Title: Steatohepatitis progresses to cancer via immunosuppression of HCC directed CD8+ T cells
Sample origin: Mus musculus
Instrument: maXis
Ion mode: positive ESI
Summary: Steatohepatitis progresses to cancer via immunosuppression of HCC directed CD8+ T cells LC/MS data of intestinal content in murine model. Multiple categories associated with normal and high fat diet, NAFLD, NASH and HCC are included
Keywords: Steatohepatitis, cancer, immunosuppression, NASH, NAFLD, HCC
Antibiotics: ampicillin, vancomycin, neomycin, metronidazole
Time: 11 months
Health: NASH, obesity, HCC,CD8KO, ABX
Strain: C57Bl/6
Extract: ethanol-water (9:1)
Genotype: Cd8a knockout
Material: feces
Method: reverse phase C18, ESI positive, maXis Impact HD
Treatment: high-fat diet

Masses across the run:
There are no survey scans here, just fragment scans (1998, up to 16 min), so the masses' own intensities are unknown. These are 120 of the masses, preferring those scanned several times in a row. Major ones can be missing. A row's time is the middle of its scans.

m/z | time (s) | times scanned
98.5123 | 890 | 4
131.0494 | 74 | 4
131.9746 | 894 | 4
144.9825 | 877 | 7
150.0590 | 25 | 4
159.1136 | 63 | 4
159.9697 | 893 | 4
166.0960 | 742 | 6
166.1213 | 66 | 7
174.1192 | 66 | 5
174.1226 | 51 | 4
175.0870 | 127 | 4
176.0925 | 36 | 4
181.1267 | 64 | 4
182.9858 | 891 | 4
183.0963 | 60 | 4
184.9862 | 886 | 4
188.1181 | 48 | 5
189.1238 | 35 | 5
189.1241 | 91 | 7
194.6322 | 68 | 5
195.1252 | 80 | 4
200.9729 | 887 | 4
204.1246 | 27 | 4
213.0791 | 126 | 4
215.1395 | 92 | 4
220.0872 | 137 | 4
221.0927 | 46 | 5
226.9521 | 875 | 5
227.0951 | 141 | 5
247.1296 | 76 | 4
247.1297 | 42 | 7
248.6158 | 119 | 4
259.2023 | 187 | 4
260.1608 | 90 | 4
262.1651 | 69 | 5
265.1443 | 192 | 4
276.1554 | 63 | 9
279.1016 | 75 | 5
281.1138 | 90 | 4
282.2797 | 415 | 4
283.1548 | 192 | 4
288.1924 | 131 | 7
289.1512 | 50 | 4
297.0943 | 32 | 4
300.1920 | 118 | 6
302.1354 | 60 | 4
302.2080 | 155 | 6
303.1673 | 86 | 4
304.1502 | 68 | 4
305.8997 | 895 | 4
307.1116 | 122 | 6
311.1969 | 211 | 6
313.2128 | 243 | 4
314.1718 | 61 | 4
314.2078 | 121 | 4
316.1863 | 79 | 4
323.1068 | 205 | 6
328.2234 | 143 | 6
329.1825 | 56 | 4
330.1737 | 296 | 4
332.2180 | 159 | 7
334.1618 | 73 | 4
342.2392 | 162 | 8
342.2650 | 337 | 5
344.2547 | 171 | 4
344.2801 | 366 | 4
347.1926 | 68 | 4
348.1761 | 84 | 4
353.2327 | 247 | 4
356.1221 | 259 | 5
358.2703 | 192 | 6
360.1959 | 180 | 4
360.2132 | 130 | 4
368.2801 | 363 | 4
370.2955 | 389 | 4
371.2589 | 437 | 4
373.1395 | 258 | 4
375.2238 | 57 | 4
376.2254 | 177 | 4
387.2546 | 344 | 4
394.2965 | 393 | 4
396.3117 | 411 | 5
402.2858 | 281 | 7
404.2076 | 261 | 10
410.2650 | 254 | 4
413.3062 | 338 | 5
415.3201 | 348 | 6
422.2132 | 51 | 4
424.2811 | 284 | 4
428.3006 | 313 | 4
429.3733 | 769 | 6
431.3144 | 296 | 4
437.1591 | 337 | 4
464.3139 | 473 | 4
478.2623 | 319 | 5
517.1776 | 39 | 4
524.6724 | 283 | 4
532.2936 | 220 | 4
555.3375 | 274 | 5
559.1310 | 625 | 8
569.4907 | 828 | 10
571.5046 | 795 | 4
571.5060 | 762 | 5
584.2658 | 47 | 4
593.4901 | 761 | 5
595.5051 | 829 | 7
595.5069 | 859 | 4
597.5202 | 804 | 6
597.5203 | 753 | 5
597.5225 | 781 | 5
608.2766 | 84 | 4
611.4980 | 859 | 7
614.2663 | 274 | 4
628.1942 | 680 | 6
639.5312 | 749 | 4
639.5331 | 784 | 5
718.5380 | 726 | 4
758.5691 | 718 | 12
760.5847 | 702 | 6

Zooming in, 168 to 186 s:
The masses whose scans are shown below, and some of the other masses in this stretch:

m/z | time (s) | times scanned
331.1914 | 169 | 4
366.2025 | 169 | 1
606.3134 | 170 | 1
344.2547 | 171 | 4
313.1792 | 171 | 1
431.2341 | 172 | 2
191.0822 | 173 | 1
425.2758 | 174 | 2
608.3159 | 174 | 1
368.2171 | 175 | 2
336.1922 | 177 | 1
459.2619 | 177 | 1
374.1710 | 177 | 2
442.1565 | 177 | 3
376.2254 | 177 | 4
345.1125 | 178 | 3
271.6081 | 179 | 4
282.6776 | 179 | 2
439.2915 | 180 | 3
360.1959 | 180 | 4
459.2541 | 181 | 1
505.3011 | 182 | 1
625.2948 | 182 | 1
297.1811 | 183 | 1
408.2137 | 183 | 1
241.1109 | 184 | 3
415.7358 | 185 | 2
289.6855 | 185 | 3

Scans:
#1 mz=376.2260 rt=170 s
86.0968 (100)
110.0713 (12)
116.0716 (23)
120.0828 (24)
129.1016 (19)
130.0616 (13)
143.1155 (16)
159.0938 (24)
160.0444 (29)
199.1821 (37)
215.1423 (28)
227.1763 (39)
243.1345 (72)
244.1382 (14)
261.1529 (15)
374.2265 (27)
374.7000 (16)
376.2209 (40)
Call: [M+H]+ of C20H29N3O4; a weak lead is Leu-Phe-Pro, CC(C)CC(N)C(=O)NC(Cc1ccccc1)C(=O)N1CCCC1C(=O)O or something close to it. A better scan would help confirm this.
Annotated peaks: 376.2209 precursor | 243.1345 C11H19N2O4+ (loss of C9H11N) | 227.1763 C12H23N2O2+ (loss of C8H7NO2) | 215.1423 C15H19O+ (loss of C5H11N3O3) | 199.1821 C11H23N2O+ (loss of C9H7NO3) | 130.0616 C4H8N3O2+ | 129.1016 C6H13N2O+ | 116.0716 C5H10NO2+ | 110.0713 C5H8N3+ | 86.0968 C5H12N+

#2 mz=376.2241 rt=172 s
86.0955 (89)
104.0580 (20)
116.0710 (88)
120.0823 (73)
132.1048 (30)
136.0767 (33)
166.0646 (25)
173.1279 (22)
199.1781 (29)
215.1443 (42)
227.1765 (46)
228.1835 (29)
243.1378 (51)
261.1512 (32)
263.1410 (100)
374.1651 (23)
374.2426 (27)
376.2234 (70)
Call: [M+H]+ of C20H29N3O4; a weak lead is Leu-Phe-Pro, CC(C)CC(N)C(=O)NC(Cc1ccccc1)C(=O)N1CCCC1C(=O)O or something close to it. A better scan would help confirm this.
Annotated peaks: 376.2234 precursor | 243.1378 C16H19O2+ (loss of C4H11N3O2) | 227.1765 C12H23N2O2+ (loss of C8H7NO2) | 215.1443 C15H19O+ (loss of C5H11N3O3) | 173.1279 C8H17N2O2+ | 166.0646 C12H8N+ | 136.0767 C8H10NO+ | 120.0823 C8H10N+ | 116.0710 C5H10NO2+ | 86.0955 C5H12N+

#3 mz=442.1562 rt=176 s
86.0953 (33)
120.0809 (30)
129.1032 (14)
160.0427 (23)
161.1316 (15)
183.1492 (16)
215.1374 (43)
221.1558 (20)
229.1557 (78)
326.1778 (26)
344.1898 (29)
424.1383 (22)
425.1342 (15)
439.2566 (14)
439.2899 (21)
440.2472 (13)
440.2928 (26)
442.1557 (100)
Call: Small ions: 86.0953 C5H12N+.

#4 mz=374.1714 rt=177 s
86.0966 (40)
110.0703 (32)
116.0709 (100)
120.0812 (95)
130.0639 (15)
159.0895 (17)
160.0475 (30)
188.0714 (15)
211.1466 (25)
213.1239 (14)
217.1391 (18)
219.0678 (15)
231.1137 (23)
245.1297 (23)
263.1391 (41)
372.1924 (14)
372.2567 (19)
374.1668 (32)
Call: Losses from the precursor: C5H7NO3 to 245.1297. Small ions: 120.0812 C8H10N+, 116.0709 C5H10NO2+, 86.0966 C5H12N+. Candidate ion formulas, none certain: C19H24N3O5+ 0.39.

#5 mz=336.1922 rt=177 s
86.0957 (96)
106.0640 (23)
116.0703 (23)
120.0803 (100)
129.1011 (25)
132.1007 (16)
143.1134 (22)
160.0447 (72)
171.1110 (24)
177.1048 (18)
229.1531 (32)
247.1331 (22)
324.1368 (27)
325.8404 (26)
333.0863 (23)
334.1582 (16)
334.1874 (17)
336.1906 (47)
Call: Ion formula probably C17H26N3O4+.
Ranked candidates for C17H25N3O4 [M+H]+: Leu-Gly-Phe, CC(C)CC(N)C(=O)NCC(=O)NC(Cc1ccccc1)C(=O)O 19% | Gly-Leu-Phe, CC(C)CC(NC(=O)CN)C(=O)NC(Cc1ccccc1)C(=O)O 12% | Phe-Gly-Leu, CC(C)CC(NC(=O)CNC(=O)C(N)Cc1ccccc1)C(=O)O 6% | Ile-Gly-Phe, CCC(C)C(N)C(=O)NCC(=O)NC(Cc1ccccc1)C(=O)O 5% | none of these 58%
Annotated peaks: 336.1906 precursor | 247.1331 C15H19O3+ (loss of C2H7N3O) | 229.1531 C11H21N2O3+ (loss of C6H5NO) | 171.1110 C8H15N2O2+ (loss of C9H11NO2) | 132.1007 C6H14NO2+ | 129.1011 C6H13N2O+ | 120.0803 C8H10N+ | 116.0703 C5H10NO2+ | 106.0640 C7H8N+ | 86.0957 C5H12N+

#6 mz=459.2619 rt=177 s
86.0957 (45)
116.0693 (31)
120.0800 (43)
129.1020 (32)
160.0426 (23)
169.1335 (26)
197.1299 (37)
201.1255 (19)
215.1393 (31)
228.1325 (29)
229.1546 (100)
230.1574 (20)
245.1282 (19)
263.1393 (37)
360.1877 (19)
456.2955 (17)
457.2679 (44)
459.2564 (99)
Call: Small ions: 116.0693 C5H10NO2+, 86.0957 C5H12N+.

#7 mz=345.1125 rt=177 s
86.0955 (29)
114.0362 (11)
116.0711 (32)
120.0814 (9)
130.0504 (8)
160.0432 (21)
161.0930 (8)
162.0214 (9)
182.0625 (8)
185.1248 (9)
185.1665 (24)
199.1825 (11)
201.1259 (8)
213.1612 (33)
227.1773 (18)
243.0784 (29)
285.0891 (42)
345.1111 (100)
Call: Ion formula probably C14H21N2O6S+.
Annotated peaks: 345.1111 precursor | 285.0891 C12H17N2O4S+ (loss of C2H4O2) | 213.1612 C11H21N2O2+ (loss of C3O4S) | 182.0625 C9H12NOS+ (loss of C5H9NO5) | 162.0214 C5H8NO3S+ (loss of C9H13NO3) | 161.0930 C6H13N2O3+ (loss of C8H8O3S) | 160.0432 C6H10NO2S+ (loss of C8H11NO4) | 130.0504 C5H8NO3+ | 120.0814 C8H10N+ | 116.0711 C5H10NO2+ | 114.0362 C5H8NS+ | 86.0955 C5H12N+

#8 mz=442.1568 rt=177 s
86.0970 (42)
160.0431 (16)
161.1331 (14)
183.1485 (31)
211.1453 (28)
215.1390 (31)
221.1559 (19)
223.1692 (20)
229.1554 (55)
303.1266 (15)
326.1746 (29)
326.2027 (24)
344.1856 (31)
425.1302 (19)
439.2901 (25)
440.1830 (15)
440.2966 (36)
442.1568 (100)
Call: Losses from the precursor: NH3 to 425.1302. Small ions: 86.0970 C5H12N+.

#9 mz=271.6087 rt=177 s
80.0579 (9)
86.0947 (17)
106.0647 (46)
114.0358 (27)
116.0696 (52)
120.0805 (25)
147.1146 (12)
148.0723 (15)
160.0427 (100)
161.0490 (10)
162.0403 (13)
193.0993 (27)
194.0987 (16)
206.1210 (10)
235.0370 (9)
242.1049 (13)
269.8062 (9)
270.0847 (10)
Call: No annotation.

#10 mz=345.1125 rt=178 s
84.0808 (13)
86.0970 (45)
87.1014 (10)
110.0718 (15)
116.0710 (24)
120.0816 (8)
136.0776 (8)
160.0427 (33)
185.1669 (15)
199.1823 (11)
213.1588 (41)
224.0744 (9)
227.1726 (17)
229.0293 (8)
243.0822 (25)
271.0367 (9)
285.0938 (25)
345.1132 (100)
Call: Ion formula probably C14H21N2O6S+.
Annotated peaks: 345.1132 precursor | 271.0367 C10H11N2O5S+ (loss of C4H10O) | 243.0822 C10H15N2O3S+ (loss of C4H6O3) | 224.0744 C11H14NO2S+ (loss of C3H7NO4) | 213.1588 C11H21N2O2+ (loss of C3O4S) | 160.0427 C6H10NO2S+ (loss of C8H11NO4) | 136.0776 C5H14NOS+ | 120.0816 C8H10N+ | 116.0710 C5H10NO2+ | 86.0970 C5H12N+ | 84.0808 C5H10N+

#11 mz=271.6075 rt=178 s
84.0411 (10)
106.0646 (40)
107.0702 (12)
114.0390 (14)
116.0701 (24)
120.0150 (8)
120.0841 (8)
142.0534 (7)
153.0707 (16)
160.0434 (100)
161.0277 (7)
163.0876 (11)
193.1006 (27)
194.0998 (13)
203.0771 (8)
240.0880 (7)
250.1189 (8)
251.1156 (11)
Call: Unknown.

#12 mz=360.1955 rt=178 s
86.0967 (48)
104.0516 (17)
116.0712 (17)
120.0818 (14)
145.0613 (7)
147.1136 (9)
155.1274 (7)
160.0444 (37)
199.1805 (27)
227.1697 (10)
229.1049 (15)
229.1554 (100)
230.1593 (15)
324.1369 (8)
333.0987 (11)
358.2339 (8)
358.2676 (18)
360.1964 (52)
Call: Ion formula probably C16H30N3O4S+. A better scan would help confirm this.
Ranked candidates for C16H29N3O4S [M+H]+: Met-Pro-Ile, CCC(C)C(NC(=O)C1CCCN1C(=O)C(N)CCSC)C(=O)O 24% | Met-Pro-Leu, CSCCC(N)C(=O)N1CCCC1C(=O)NC(CC(C)C)C(=O)O 5% | none of these 71%
Annotated peaks: 360.1964 precursor | 229.1554 C11H21N2O3+ (loss of C5H9NOS) | 229.1049 C15H17S+ | 199.1805 C11H23N2O+ (loss of C5H7NO3S) | 147.1136 C6H15N2O2+ | 145.0613 C5H9N2O3+ | 120.0818 C8H10N+ | 116.0712 C5H10NO2+ | 104.0516 C4H10NS+ | 86.0967 C5H12N+

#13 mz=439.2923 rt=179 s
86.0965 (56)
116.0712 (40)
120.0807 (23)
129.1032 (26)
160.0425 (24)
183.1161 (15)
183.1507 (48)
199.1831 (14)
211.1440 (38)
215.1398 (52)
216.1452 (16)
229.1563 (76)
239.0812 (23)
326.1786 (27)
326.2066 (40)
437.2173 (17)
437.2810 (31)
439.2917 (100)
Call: C22H39N4O5+; most likely C22H38N4O5 as [M+H]+. No structure assigned. Likely class: Polypeptides. A better scan would help confirm this.
Ranked candidates for C22H38N4O5 [M+H]+: CCC(C)C(N)C(=O)N1CCCC1C(=O)NC(CC(C)C)C(=O)N1CCCC1C(=O)O (in silico) 6% | CC(C)CC(N)C(=O)N1CCCC1C(=O)NC(CC(C)C)C(=O)N1CCCC1C(=O)O (in silico) 6% | CCC(C)C(NC(=O)C1CCCN1C(=O)C(N)CC(C)C)C(=O)N1CCCC1C(=O)O (in silico) 4% | none of these 84%
Annotated peaks: 439.2917 precursor | 326.2066 C16H28N3O4+ (loss of C6H11NO) | 239.0812 C14H11N2O2+ | 215.1398 C10H19N2O3+ | 211.1440 C11H19N2O2+ | 183.1507 C10H19N2O+ | 183.1161 C14H15+ | 129.1032 C6H13N2O+ | 120.0807 C8H10N+ | 116.0712 C5H10NO2+ | 86.0965 C5H12N+

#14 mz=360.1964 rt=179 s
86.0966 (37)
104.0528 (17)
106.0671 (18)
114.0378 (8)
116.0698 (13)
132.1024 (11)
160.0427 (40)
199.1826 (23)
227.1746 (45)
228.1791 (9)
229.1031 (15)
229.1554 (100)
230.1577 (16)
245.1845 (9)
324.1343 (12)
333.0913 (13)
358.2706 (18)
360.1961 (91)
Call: C16H30N3O4S+; most likely C16H29N3O4S as [M+H]+. No structure assigned.
Ranked candidates for C16H29N3O4S [M+H]+: Met-Pro-Ile, CCC(C)C(NC(=O)C1CCCN1C(=O)C(N)CCSC)C(=O)O 15% | Met-Pro-Leu, CSCCC(N)C(=O)N1CCCC1C(=O)NC(CC(C)C)C(=O)O 5% | none of these 80%
Annotated peaks: 360.1961 precursor | 245.1845 C12H25N2O3+ (loss of C4H5NOS) | 229.1554 C11H21N2O3+ (loss of C5H9NOS) | 229.1031 C15H17S+ | 227.1746 C12H23N2O2+ (loss of C4H7NO2S) | 199.1826 C11H23N2O+ (loss of C5H7NO3S) | 160.0427 C6H10NO2S+ | 132.1024 C6H14NO2+ | 116.0698 C5H10NO2+ | 114.0378 C5H8NS+ | 106.0671 C4H12NS+ | 104.0528 C4H10NS+ | 86.0966 C5H12N+

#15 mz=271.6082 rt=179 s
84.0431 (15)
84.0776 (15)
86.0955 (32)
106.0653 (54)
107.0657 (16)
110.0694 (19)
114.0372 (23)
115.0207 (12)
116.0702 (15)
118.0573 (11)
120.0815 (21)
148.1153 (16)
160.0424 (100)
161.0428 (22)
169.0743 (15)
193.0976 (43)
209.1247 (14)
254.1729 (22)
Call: No annotation.

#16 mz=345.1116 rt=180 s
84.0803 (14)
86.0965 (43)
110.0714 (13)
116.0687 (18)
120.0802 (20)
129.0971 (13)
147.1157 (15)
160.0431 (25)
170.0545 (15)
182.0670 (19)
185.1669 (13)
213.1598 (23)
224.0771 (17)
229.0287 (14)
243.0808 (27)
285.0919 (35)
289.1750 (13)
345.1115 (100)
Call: Losses from the precursor: C2H4O2 to 285.0919. Small ions: 86.0965 C5H12N+, 84.0803 C5H10N+.

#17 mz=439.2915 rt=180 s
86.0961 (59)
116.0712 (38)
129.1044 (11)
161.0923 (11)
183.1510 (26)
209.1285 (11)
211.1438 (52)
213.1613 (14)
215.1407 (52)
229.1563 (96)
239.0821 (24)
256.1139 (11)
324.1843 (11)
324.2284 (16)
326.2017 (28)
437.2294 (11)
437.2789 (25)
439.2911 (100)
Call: Ion formula probably C22H39N4O5+.
Annotated peaks: 439.2911 precursor | 324.2284 C17H30N3O3+ (loss of C5H9NO2) | 239.0821 C14H11N2O2+ | 213.1613 C11H21N2O2+ | 211.1438 C11H19N2O2+ | 209.1285 C11H17N2O2+ | 183.1510 C10H19N2O+ | 161.0923 C6H13N2O3+ | 116.0712 C5H10NO2+ | 86.0961 C5H12N+

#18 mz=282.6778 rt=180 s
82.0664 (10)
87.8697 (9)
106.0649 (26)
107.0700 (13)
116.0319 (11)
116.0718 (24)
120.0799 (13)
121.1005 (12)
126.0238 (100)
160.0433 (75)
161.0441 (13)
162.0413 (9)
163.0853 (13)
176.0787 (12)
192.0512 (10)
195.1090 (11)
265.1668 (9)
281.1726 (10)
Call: Small ions: 82.0664 C5H8N+.

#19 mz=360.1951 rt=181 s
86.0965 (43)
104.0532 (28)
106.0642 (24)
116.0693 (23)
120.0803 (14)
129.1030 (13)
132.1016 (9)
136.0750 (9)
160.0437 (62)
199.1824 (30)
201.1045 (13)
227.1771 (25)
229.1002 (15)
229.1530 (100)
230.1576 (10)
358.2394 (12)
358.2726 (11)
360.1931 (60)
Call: C16H30N3O4S+; most likely C16H29N3O4S as [M+H]+. No structure assigned.
Annotated peaks: 360.1931 precursor | 229.1530 C11H21N2O3+ (loss of C5H9NOS) | 229.1002 C10H17N2O2S+ (loss of C6H13NO2) | 227.1771 C12H23N2O2+ (loss of C4H7NO2S) | 201.1045 C9H17N2OS+ (loss of C7H13NO3) | 199.1824 C11H23N2O+ (loss of C5H7NO3S) | 160.0437 C6H10NO2S+ | 136.0750 C8H10NO+ | 132.1016 C6H14NO2+ | 129.1030 C6H13N2O+ | 120.0803 C8H10N+ | 116.0693 C5H10NO2+ | 106.0642 C7H8N+ | 104.0532 C4H10NS+ | 86.0965 C5H12N+

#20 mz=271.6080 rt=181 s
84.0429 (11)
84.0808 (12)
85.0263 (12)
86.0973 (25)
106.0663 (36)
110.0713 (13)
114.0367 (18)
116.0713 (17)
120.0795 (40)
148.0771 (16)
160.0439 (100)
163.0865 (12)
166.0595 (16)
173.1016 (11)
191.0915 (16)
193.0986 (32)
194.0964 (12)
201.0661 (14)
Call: No confident match or formula.

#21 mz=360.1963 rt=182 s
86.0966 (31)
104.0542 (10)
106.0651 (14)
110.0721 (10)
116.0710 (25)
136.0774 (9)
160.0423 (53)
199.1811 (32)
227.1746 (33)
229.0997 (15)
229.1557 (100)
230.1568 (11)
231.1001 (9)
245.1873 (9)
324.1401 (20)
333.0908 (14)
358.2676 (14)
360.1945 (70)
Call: C16H30N3O4S+; most likely C16H29N3O4S as [M+H]+. No structure assigned. A better scan would help confirm this.
Annotated peaks: 360.1945 precursor | 245.1873 C12H25N2O3+ (loss of C4H5NOS) | 229.1557 C11H21N2O3+ (loss of C5H9NOS) | 229.0997 C10H17N2O2S+ (loss of C6H13NO2) | 227.1746 C12H23N2O2+ (loss of C4H7NO2S) | 199.1811 C11H23N2O+ (loss of C5H7NO3S) | 160.0423 C6H10NO2S+ | 136.0774 C5H14NOS+ | 116.0710 C5H10NO2+ | 110.0721 C5H8N3+ | 106.0651 C7H8N+ | 104.0542 C4H10NS+ | 86.0966 C5H12N+

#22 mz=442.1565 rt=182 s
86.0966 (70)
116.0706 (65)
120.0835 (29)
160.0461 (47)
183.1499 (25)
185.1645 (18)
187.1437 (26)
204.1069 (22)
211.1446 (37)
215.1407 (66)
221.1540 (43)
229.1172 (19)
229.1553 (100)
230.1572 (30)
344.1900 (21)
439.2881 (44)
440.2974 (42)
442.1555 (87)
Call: Small ions: 116.0706 C5H10NO2+, 86.0966 C5H12N+.

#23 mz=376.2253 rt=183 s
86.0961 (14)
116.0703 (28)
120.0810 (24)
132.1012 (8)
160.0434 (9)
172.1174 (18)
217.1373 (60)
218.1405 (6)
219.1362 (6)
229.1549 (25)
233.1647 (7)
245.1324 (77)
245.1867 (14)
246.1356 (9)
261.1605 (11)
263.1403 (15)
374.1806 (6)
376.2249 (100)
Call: Ion formula probably C20H30N3O4+. A better scan would help confirm this.
Ranked candidates for C20H29N3O4 [M+H]+: Ile-Phe-Pro, CCC(C)C(N)C(=O)NC(Cc1ccccc1)C(=O)N1CCCC1C(=O)O 9% | Leu-Phe-Pro, CC(C)CC(N)C(=O)NC(Cc1ccccc1)C(=O)N1CCCC1C(=O)O 9% | Phe-Leu-Pro, CC(C)CC(NC(=O)C(N)Cc1ccccc1)C(=O)N1CCCC1C(=O)O 6% | Phe-Ile-Pro, CCC(C)C(NC(=O)C(N)Cc1ccccc1)C(=O)N1CCCC1C(=O)O 5% | Phe-Pro-Ile, CCC(C)C(NC(=O)C1CCCN1C(=O)C(N)Cc1ccccc1)C(=O)O 5% | none of these 66%
Annotated peaks: 376.2249 precursor | 261.1605 C15H21N2O2+ (loss of C5H9NO2) | 245.1867 C12H25N2O3+ (loss of C8H5NO) | 245.1324 C19H17+ | 233.1647 C14H21N2O+ (loss of C6H9NO3) | 229.1549 C11H21N2O3+ (loss of C9H9NO) | 132.1012 C6H14NO2+ | 120.0810 C8H10N+ | 116.0703 C5H10NO2+ | 86.0961 C5H12N+

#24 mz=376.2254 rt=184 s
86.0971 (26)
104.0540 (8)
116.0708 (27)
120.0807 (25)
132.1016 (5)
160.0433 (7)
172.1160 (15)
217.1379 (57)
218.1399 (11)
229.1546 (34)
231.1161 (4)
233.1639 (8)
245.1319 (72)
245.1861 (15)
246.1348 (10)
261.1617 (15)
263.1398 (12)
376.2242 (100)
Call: C20H30N3O4+; most likely C20H29N3O4 as [M+H]+. No structure assigned. A better scan would help confirm this.
Ranked candidates for C20H29N3O4 [M+H]+: Ile-Phe-Pro, CCC(C)C(N)C(=O)NC(Cc1ccccc1)C(=O)N1CCCC1C(=O)O 10% | Leu-Phe-Pro, CC(C)CC(N)C(=O)NC(Cc1ccccc1)C(=O)N1CCCC1C(=O)O 10% | Phe-Leu-Pro, CC(C)CC(NC(=O)C(N)Cc1ccccc1)C(=O)N1CCCC1C(=O)O 7% | Phe-Ile-Pro, CCC(C)C(NC(=O)C(N)Cc1ccccc1)C(=O)N1CCCC1C(=O)O 6% | Phe-Pro-Ile, CCC(C)C(NC(=O)C1CCCN1C(=O)C(N)Cc1ccccc1)C(=O)O 5% | none of these 62%
Annotated peaks: 376.2242 precursor | 263.1398 C14H19N2O3+ (loss of C6H11NO) | 261.1617 C15H21N2O2+ (loss of C5H9NO2) | 245.1861 C12H25N2O3+ (loss of C8H5NO) | 245.1319 C19H17+ | 233.1639 C14H21N2O+ (loss of C6H9NO3) | 231.1161 C18H15+ | 229.1546 C11H21N2O3+ (loss of C9H9NO) | 132.1016 C6H14NO2+ | 120.0807 C8H10N+ | 116.0708 C5H10NO2+ | 86.0971 C5H12N+

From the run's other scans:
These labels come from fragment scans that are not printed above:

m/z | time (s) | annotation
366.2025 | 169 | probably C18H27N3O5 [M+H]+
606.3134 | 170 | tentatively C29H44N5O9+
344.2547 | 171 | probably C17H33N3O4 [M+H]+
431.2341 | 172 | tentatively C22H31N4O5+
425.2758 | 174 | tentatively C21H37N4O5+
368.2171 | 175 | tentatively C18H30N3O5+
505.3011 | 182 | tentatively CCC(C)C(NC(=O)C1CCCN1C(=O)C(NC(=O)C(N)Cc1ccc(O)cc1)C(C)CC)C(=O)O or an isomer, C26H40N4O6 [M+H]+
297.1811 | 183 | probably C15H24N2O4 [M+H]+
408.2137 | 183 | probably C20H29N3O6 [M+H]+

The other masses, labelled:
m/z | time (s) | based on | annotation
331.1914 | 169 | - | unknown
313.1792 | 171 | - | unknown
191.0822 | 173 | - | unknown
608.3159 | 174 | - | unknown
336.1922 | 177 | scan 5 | tentatively C17H26N3O4+
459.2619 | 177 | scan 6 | unknown
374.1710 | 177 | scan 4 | unknown
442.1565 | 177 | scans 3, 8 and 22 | unknown
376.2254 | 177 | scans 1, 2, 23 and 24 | tentatively Leu-Phe-Pro or an isomer, C20H29N3O4 [M+H]+
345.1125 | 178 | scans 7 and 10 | tentatively C14H21N2O6S+
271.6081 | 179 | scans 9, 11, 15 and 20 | unknown
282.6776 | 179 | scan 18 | unknown
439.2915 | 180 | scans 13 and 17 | probably C22H38N4O5 [M+H]+
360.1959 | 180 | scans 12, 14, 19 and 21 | probably C16H29N3O4S [M+H]+
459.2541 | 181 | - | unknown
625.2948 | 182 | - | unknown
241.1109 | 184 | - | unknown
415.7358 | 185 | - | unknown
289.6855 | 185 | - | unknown